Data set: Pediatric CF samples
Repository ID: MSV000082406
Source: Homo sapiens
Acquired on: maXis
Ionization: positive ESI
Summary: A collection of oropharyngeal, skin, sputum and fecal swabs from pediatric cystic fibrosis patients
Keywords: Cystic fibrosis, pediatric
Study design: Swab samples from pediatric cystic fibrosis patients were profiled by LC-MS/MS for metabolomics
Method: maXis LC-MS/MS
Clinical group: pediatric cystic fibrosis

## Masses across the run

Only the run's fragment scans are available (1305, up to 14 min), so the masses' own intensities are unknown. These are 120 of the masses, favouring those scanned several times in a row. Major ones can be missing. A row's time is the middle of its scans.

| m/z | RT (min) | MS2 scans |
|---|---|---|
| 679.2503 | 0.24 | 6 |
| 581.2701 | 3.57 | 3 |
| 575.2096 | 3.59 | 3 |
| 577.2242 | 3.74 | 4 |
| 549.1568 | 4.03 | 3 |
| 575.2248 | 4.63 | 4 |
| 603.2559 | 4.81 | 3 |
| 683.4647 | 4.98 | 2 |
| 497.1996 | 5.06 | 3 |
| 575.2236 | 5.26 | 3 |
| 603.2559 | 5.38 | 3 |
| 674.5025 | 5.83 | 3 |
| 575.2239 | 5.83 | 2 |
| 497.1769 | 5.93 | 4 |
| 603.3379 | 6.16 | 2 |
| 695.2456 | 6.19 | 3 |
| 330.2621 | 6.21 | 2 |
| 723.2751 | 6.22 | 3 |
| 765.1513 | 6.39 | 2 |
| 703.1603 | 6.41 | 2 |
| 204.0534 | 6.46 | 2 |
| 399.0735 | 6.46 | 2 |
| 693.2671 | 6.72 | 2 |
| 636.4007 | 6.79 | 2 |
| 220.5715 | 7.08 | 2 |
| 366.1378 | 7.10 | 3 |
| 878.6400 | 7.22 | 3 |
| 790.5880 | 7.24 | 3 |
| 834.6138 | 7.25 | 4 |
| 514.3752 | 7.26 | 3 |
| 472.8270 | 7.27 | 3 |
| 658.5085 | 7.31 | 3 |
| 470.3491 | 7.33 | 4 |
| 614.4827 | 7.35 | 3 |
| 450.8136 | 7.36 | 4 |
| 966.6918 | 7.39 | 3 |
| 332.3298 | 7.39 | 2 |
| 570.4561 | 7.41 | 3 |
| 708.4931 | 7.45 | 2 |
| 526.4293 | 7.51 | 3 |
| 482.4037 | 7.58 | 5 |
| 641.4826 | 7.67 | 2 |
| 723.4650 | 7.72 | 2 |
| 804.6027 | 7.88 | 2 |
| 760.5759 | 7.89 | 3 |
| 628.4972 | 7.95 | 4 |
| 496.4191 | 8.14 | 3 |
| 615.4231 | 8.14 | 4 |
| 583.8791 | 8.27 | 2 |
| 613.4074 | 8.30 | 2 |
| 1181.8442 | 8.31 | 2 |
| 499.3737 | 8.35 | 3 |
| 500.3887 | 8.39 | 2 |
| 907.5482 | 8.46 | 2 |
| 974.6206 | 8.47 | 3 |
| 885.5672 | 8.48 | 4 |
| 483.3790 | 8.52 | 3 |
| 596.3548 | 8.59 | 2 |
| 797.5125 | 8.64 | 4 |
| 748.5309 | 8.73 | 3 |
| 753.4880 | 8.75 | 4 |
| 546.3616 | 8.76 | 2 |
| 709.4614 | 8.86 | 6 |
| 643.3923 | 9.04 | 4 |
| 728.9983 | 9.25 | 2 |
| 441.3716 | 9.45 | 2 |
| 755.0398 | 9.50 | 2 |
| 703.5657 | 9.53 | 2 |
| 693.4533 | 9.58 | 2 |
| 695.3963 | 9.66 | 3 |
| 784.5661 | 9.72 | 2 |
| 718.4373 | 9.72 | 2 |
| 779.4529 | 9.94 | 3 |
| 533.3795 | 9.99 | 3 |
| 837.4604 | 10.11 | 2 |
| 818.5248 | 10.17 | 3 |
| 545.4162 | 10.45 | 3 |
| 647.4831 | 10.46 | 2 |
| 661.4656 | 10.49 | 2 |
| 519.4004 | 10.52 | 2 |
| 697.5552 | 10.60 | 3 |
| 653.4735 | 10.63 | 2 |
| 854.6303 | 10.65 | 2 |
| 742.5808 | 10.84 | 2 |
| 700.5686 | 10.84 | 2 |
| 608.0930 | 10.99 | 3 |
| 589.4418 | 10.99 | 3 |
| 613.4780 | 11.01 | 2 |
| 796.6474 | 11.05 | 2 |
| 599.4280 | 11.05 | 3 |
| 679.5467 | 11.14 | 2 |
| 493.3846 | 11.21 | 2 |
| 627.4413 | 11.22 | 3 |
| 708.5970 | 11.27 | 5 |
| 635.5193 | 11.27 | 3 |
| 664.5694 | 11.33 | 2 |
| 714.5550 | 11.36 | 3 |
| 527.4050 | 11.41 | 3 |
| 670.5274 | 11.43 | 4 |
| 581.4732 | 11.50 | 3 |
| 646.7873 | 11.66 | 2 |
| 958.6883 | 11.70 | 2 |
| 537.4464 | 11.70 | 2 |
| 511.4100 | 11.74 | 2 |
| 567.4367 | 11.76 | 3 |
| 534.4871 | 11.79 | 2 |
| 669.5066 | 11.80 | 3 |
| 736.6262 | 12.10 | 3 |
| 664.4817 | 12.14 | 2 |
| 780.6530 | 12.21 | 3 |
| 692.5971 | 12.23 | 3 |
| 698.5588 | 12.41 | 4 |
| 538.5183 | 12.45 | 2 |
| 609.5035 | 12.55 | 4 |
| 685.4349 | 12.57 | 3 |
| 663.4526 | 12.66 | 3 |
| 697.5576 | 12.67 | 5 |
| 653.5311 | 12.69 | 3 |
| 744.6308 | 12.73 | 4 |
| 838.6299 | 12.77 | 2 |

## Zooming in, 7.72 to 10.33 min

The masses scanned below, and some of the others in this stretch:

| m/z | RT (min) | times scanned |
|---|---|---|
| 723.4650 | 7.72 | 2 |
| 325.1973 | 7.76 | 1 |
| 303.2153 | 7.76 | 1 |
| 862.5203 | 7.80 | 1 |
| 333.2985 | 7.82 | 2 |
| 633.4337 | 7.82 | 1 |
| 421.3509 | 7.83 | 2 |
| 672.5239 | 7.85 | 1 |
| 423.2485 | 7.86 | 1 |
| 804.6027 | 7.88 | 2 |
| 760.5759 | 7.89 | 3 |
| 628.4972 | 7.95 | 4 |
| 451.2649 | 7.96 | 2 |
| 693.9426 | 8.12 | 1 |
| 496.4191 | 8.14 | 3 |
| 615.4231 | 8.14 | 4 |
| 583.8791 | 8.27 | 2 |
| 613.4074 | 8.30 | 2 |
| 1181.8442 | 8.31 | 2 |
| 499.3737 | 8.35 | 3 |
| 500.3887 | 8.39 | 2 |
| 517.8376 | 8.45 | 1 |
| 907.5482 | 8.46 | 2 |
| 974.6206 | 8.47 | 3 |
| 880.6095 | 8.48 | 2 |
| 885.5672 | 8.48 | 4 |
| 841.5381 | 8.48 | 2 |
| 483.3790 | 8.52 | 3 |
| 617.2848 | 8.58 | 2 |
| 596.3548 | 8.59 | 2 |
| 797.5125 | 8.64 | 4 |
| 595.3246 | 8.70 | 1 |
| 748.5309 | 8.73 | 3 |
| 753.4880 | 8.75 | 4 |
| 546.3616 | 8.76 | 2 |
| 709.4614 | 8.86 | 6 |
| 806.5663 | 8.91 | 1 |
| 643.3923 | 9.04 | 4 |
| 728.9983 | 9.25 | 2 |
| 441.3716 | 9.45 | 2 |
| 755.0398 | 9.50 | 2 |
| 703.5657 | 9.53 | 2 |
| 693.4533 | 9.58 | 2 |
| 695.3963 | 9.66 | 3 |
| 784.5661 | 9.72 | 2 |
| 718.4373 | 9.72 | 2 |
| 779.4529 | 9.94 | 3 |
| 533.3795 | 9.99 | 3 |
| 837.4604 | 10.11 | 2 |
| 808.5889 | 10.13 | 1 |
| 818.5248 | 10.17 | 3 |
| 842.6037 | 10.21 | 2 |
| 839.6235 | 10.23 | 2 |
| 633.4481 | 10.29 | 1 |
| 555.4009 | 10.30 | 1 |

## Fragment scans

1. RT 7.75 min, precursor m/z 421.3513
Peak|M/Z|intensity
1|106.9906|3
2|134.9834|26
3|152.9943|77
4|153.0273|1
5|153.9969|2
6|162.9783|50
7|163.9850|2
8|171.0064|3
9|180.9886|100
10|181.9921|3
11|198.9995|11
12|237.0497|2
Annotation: Tentative composition C23H49O6+. Another ion of the same compound would help confirm this. Much of the strong signal is not assigned to this ion.

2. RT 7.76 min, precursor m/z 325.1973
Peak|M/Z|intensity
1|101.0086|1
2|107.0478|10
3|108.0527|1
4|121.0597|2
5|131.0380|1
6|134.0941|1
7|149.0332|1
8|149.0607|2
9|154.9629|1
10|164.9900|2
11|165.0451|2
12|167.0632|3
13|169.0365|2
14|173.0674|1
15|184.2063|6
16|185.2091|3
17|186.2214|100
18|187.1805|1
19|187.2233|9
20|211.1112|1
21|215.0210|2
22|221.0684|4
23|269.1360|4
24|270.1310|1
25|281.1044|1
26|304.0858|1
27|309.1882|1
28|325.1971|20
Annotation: Composition C16H30NaO5+; not identified further. Another ion of the same compound would help confirm this. Much of the strong signal is not assigned to this ion.

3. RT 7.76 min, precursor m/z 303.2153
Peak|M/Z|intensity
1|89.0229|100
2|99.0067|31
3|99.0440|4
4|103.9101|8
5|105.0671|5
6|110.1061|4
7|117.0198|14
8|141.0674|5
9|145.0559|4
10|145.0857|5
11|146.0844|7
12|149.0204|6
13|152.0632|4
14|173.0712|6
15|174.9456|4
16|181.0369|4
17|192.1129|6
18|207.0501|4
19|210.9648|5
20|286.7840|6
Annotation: Tentative composition C16H31O5+. Another ion of the same compound would help confirm this.
Annotated peaks: 89.0229 C3H5O3+; 99.0067 C4H3O3+; 99.0440 C5H7O2+; 145.0857 C7H13O3+

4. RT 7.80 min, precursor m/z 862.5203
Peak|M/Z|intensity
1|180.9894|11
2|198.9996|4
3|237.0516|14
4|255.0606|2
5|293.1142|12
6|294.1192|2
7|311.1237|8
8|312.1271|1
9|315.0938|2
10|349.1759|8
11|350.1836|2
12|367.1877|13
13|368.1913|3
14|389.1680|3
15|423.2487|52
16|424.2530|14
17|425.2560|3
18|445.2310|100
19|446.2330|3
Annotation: Tentative composition C40H82NO14P2+. Another ion of the same compound would help confirm this.
Annotated peaks: 180.9894 C4H6O6P+; 237.0516 C8H14O6P+; 293.1142 C12H22O6P+; 311.1237 C12H24O7P+; 349.1759 C16H30O6P+; 423.2487 C20H40O7P+; 445.2310 C21H35NO9+•

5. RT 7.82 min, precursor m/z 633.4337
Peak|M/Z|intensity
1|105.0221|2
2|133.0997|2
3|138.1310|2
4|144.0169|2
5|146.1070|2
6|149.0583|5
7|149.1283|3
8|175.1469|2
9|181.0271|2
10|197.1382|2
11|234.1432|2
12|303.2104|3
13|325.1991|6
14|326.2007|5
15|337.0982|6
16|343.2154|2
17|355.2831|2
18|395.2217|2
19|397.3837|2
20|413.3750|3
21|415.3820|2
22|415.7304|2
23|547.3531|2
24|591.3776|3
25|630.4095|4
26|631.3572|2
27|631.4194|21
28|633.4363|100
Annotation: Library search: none. No formula scored well. Small ions: 149.1283 C6H17N2O2+.

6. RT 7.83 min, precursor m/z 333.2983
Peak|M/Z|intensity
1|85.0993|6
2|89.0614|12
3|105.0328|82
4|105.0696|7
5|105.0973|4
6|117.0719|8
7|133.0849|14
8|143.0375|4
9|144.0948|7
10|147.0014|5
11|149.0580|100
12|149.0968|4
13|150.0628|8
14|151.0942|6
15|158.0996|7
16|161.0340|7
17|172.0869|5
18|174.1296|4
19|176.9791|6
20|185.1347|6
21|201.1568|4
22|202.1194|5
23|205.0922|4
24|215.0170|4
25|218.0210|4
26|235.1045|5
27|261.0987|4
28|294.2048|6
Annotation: Tentative composition C19H41O4+. This scan alone may not settle the call. Much of the strong signal is not assigned to this ion.

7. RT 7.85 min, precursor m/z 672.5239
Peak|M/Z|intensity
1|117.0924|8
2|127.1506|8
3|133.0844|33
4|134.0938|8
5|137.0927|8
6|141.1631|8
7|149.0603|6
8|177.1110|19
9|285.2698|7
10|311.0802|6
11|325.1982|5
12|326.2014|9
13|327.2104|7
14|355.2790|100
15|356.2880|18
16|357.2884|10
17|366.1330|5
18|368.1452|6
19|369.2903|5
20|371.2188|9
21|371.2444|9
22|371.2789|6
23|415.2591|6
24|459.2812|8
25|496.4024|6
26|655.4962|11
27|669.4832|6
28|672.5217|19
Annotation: Tentative composition C34H74NO11+. This scan alone may not settle the call. Much of the strong signal is not assigned to this ion.

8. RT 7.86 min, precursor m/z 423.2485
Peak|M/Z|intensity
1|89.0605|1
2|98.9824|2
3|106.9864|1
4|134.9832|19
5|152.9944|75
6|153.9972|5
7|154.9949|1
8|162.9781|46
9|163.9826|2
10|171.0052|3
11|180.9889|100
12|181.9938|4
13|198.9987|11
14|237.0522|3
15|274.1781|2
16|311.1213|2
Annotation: Tentatively dibutyl 2-dibutoxyphosphorylbutanedioate, CCCCOC(=O)CC(C(=O)OCCCC)P(=O)(OCCCC)OCCCC or a related isomer (C20H39O7P, [M+H]+). Class: Organic phosphonic acids and derivatives.
Annotated peaks: 134.9832 C3H4O4P+; 152.9944 C3H6O5P+; 162.9781 C4H4O5P+; 180.9889 C4H6O6P+; 198.9987 C4H8O7P+
Structure candidates for C20H39O7P [M+H]+, most likely first: dibutyl 2-dibutoxyphosphorylbutanedioate, CCCCOC(=O)CC(C(=O)OCCCC)P(=O)(OCCCC)OCCCC 0.47; other 0.53

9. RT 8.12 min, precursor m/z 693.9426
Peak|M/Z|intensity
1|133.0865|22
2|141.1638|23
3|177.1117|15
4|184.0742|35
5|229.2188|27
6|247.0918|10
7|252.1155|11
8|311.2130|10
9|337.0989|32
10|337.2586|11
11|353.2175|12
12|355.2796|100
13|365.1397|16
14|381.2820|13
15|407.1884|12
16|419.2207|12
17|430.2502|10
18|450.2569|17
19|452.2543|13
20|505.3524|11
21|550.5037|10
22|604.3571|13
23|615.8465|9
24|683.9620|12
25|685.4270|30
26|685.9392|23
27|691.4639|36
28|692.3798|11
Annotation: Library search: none. No formula scored well. Small ions: 141.1638 C10H21+.

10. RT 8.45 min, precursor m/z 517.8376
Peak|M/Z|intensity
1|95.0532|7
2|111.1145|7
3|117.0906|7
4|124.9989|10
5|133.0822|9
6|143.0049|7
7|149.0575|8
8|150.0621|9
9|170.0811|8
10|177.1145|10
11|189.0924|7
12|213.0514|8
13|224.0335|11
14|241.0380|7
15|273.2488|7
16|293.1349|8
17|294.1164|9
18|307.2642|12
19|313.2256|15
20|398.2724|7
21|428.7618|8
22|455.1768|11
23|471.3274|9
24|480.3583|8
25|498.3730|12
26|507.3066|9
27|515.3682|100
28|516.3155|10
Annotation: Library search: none. No formula scored well. Small ions: 170.0811 C8H12NO3+.

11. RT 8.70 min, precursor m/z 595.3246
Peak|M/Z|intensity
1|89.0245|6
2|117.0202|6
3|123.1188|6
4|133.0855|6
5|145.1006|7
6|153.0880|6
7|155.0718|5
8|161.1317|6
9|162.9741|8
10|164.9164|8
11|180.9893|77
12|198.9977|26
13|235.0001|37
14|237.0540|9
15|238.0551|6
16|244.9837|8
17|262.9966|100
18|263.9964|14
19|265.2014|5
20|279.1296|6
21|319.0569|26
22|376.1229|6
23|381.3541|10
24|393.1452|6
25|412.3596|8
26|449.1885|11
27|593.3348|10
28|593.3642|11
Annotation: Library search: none. No formula scored well. Small ions: 161.1317 C12H17+, 145.1006 C11H13+, 133.0855 C6H13O3+.

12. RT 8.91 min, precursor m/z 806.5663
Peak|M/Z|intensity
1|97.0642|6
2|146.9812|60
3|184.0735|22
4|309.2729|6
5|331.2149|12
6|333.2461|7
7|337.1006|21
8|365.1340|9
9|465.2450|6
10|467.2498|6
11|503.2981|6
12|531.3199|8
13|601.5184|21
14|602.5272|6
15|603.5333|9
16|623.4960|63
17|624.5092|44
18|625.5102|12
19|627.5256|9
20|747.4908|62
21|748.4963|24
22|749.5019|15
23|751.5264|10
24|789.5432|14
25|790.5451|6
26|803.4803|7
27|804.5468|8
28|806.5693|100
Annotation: Tentative composition C44H82NNaO8P+. Class: Glycerophospholipids.
Annotated peaks: 97.0642 C6H9O+; 146.9812 C2H5NaO4P+; 531.3199 C29H49NaO5P+; 601.5184 C39H69O4+; 747.4908 C41H73NaO8P+ loss of C3H9N; 806.5693 C44H82NNaO8P+ (precursor)

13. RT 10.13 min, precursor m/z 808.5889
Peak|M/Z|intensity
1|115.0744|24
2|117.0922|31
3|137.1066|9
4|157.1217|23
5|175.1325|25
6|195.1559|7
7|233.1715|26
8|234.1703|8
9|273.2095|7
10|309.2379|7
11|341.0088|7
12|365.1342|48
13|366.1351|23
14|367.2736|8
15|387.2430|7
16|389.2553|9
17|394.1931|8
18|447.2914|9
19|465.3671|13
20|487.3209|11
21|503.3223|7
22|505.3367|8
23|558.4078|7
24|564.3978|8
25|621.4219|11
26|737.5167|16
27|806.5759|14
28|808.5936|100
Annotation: Tentative composition C43H84N3NaO7P+. Another ion of the same compound would help confirm this.
Annotated peaks: 115.0744 C6H11O2+; 137.1066 C8H13N2+; 157.1217 C9H17O2+; 175.1325 C9H19O3+; 234.1703 C11H24NO4+; 621.4219 C34H63NaO6P+; 737.5167 C39H75N2NaO7P+ loss of C4H9N; 808.5936 C43H84N3NaO7P+ (precursor)

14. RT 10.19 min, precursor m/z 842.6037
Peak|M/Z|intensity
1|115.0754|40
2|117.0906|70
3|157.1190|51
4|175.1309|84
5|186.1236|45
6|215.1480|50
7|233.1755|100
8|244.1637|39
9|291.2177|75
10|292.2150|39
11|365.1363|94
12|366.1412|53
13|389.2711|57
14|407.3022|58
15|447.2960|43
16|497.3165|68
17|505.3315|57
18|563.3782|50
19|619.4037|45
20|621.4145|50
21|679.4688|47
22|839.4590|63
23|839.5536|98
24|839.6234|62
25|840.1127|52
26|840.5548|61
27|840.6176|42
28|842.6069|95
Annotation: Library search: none. No formula scored well. Small ions: 117.0906 C6H13O2+, 115.0754 C6H11O2+.

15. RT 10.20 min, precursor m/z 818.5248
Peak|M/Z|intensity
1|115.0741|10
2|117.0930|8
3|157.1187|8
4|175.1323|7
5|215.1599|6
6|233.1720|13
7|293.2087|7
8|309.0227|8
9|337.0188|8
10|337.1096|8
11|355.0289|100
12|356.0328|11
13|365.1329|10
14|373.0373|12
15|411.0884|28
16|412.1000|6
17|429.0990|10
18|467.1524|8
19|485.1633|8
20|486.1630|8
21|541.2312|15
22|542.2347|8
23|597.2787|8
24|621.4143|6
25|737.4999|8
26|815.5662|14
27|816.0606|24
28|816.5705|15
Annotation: Tentative composition C42H76NO14+. Another ion of the same compound would help confirm this.
Annotated peaks: 115.0741 C6H11O2+; 175.1323 C9H19O3+; 309.0227 C13H9O9+; 337.0188 C14H9O10+; 355.0289 C14H11O11+; 365.1329 C29H17+; 373.0373 C14H13O12+; 737.4999 C38H73O13+ loss of C4H3NO

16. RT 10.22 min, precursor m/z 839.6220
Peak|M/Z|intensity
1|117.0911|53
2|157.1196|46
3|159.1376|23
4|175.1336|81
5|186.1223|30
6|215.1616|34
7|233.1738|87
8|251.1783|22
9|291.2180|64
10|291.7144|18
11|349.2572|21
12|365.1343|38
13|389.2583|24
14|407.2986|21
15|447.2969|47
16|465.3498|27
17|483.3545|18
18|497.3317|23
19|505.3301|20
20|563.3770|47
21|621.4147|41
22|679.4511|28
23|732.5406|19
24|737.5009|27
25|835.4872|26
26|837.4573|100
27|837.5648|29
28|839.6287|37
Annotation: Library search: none. No formula scored well. Small ions: 159.1376 C9H19O2+, 117.0911 C6H13O2+.

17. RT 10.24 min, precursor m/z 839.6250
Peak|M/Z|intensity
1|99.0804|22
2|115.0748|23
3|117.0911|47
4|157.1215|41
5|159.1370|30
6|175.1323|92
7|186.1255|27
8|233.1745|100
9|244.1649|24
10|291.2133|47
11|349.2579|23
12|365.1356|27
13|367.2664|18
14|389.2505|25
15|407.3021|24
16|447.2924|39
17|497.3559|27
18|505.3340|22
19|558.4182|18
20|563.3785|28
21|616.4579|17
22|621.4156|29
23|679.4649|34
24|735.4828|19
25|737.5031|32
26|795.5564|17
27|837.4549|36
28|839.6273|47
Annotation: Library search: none. No formula scored well. Small ions: 117.0911 C6H13O2+, 99.0804 C6H11O+.

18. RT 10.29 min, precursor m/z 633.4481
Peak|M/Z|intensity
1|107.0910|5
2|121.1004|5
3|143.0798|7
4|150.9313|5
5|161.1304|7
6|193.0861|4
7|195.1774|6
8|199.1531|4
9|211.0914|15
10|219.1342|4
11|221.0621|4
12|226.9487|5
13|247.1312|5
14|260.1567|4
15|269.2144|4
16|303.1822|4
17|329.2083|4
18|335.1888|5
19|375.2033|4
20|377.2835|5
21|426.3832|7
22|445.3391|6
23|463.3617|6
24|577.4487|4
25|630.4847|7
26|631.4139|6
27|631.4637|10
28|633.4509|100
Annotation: Tentative composition C39H62NaO5+. Another ion of the same compound would help confirm this.

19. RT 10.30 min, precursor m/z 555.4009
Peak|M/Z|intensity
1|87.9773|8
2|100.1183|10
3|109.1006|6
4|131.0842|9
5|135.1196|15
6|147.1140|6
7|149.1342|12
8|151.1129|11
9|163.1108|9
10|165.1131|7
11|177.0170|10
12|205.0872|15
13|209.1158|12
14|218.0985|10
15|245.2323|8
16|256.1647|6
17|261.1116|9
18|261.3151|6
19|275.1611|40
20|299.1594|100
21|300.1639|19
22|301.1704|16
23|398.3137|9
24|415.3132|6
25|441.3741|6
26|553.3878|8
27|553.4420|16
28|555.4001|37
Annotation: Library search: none. No formula scored well. Small ions: 109.1006 C8H13+.

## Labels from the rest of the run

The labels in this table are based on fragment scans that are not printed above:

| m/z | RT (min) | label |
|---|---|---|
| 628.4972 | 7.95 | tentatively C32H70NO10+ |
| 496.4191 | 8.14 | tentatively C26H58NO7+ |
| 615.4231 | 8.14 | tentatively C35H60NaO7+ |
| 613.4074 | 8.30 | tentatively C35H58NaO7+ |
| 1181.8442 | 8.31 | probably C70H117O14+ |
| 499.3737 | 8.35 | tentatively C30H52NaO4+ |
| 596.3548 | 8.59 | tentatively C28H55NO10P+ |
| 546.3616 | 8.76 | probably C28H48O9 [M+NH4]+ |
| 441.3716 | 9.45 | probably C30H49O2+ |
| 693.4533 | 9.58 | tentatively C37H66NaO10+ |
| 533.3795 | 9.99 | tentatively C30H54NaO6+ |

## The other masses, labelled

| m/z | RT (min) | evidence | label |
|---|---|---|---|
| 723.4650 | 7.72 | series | likely an ethoxylated polymer, one of a series 44.026 Da apart in neutral mass |
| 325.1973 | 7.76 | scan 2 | probably C16H30NaO5+ (the spectrum may be mixed) |
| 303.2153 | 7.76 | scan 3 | tentatively C16H31O5+ |
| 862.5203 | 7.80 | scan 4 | tentatively C40H82NO14P2+ |
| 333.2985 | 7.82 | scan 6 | tentatively C19H41O4+ (the spectrum may be mixed) |
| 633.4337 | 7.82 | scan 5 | not assigned |
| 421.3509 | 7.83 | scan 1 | tentatively C23H49O6+ (the spectrum may be mixed) |
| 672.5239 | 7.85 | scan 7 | tentatively C34H74NO11+ (the spectrum may be mixed) |
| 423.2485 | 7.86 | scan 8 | tentatively dibutyl 2-dibutoxyphosphorylbutanedioate or an isomer, C20H39O7P [M+H]+, usually a lab contaminant |
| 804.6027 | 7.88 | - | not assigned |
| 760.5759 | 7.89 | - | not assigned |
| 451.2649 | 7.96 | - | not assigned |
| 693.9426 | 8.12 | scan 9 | not assigned |
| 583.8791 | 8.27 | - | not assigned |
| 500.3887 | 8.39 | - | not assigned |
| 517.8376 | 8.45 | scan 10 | not assigned |
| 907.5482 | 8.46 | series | likely an ethoxylated polymer, one of a series 44.026 Da apart in neutral mass |
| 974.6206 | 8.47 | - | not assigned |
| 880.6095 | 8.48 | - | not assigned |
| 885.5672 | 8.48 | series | likely an ethoxylated polymer, one of a series 44.026 Da apart in neutral mass |
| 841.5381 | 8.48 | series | likely an ethoxylated polymer, one of a series 44.026 Da apart in neutral mass |
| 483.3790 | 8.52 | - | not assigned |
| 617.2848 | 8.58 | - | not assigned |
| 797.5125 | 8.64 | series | likely an ethoxylated polymer, one of a series 44.026 Da apart in neutral mass |
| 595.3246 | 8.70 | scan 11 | not assigned |
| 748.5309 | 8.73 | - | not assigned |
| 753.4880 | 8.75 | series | likely an ethoxylated polymer, one of a series 44.026 Da apart in neutral mass |
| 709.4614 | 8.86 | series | likely an ethoxylated polymer, one of a series 44.026 Da apart in neutral mass |
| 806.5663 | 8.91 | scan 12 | tentatively C44H82NNaO8P+ |
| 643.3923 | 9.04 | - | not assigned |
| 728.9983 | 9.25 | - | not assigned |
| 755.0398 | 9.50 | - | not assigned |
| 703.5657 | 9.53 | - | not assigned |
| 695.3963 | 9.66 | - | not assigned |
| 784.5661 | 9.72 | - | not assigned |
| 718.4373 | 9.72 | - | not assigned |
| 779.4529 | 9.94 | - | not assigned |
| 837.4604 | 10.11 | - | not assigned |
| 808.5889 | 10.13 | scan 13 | tentatively C43H84N3NaO7P+ |
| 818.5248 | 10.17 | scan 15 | tentatively C42H76NO14+ |
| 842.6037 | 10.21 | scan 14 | not assigned |
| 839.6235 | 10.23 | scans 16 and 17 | not assigned |
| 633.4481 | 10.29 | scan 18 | tentatively C39H62NaO5+ |
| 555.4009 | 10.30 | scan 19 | not assigned |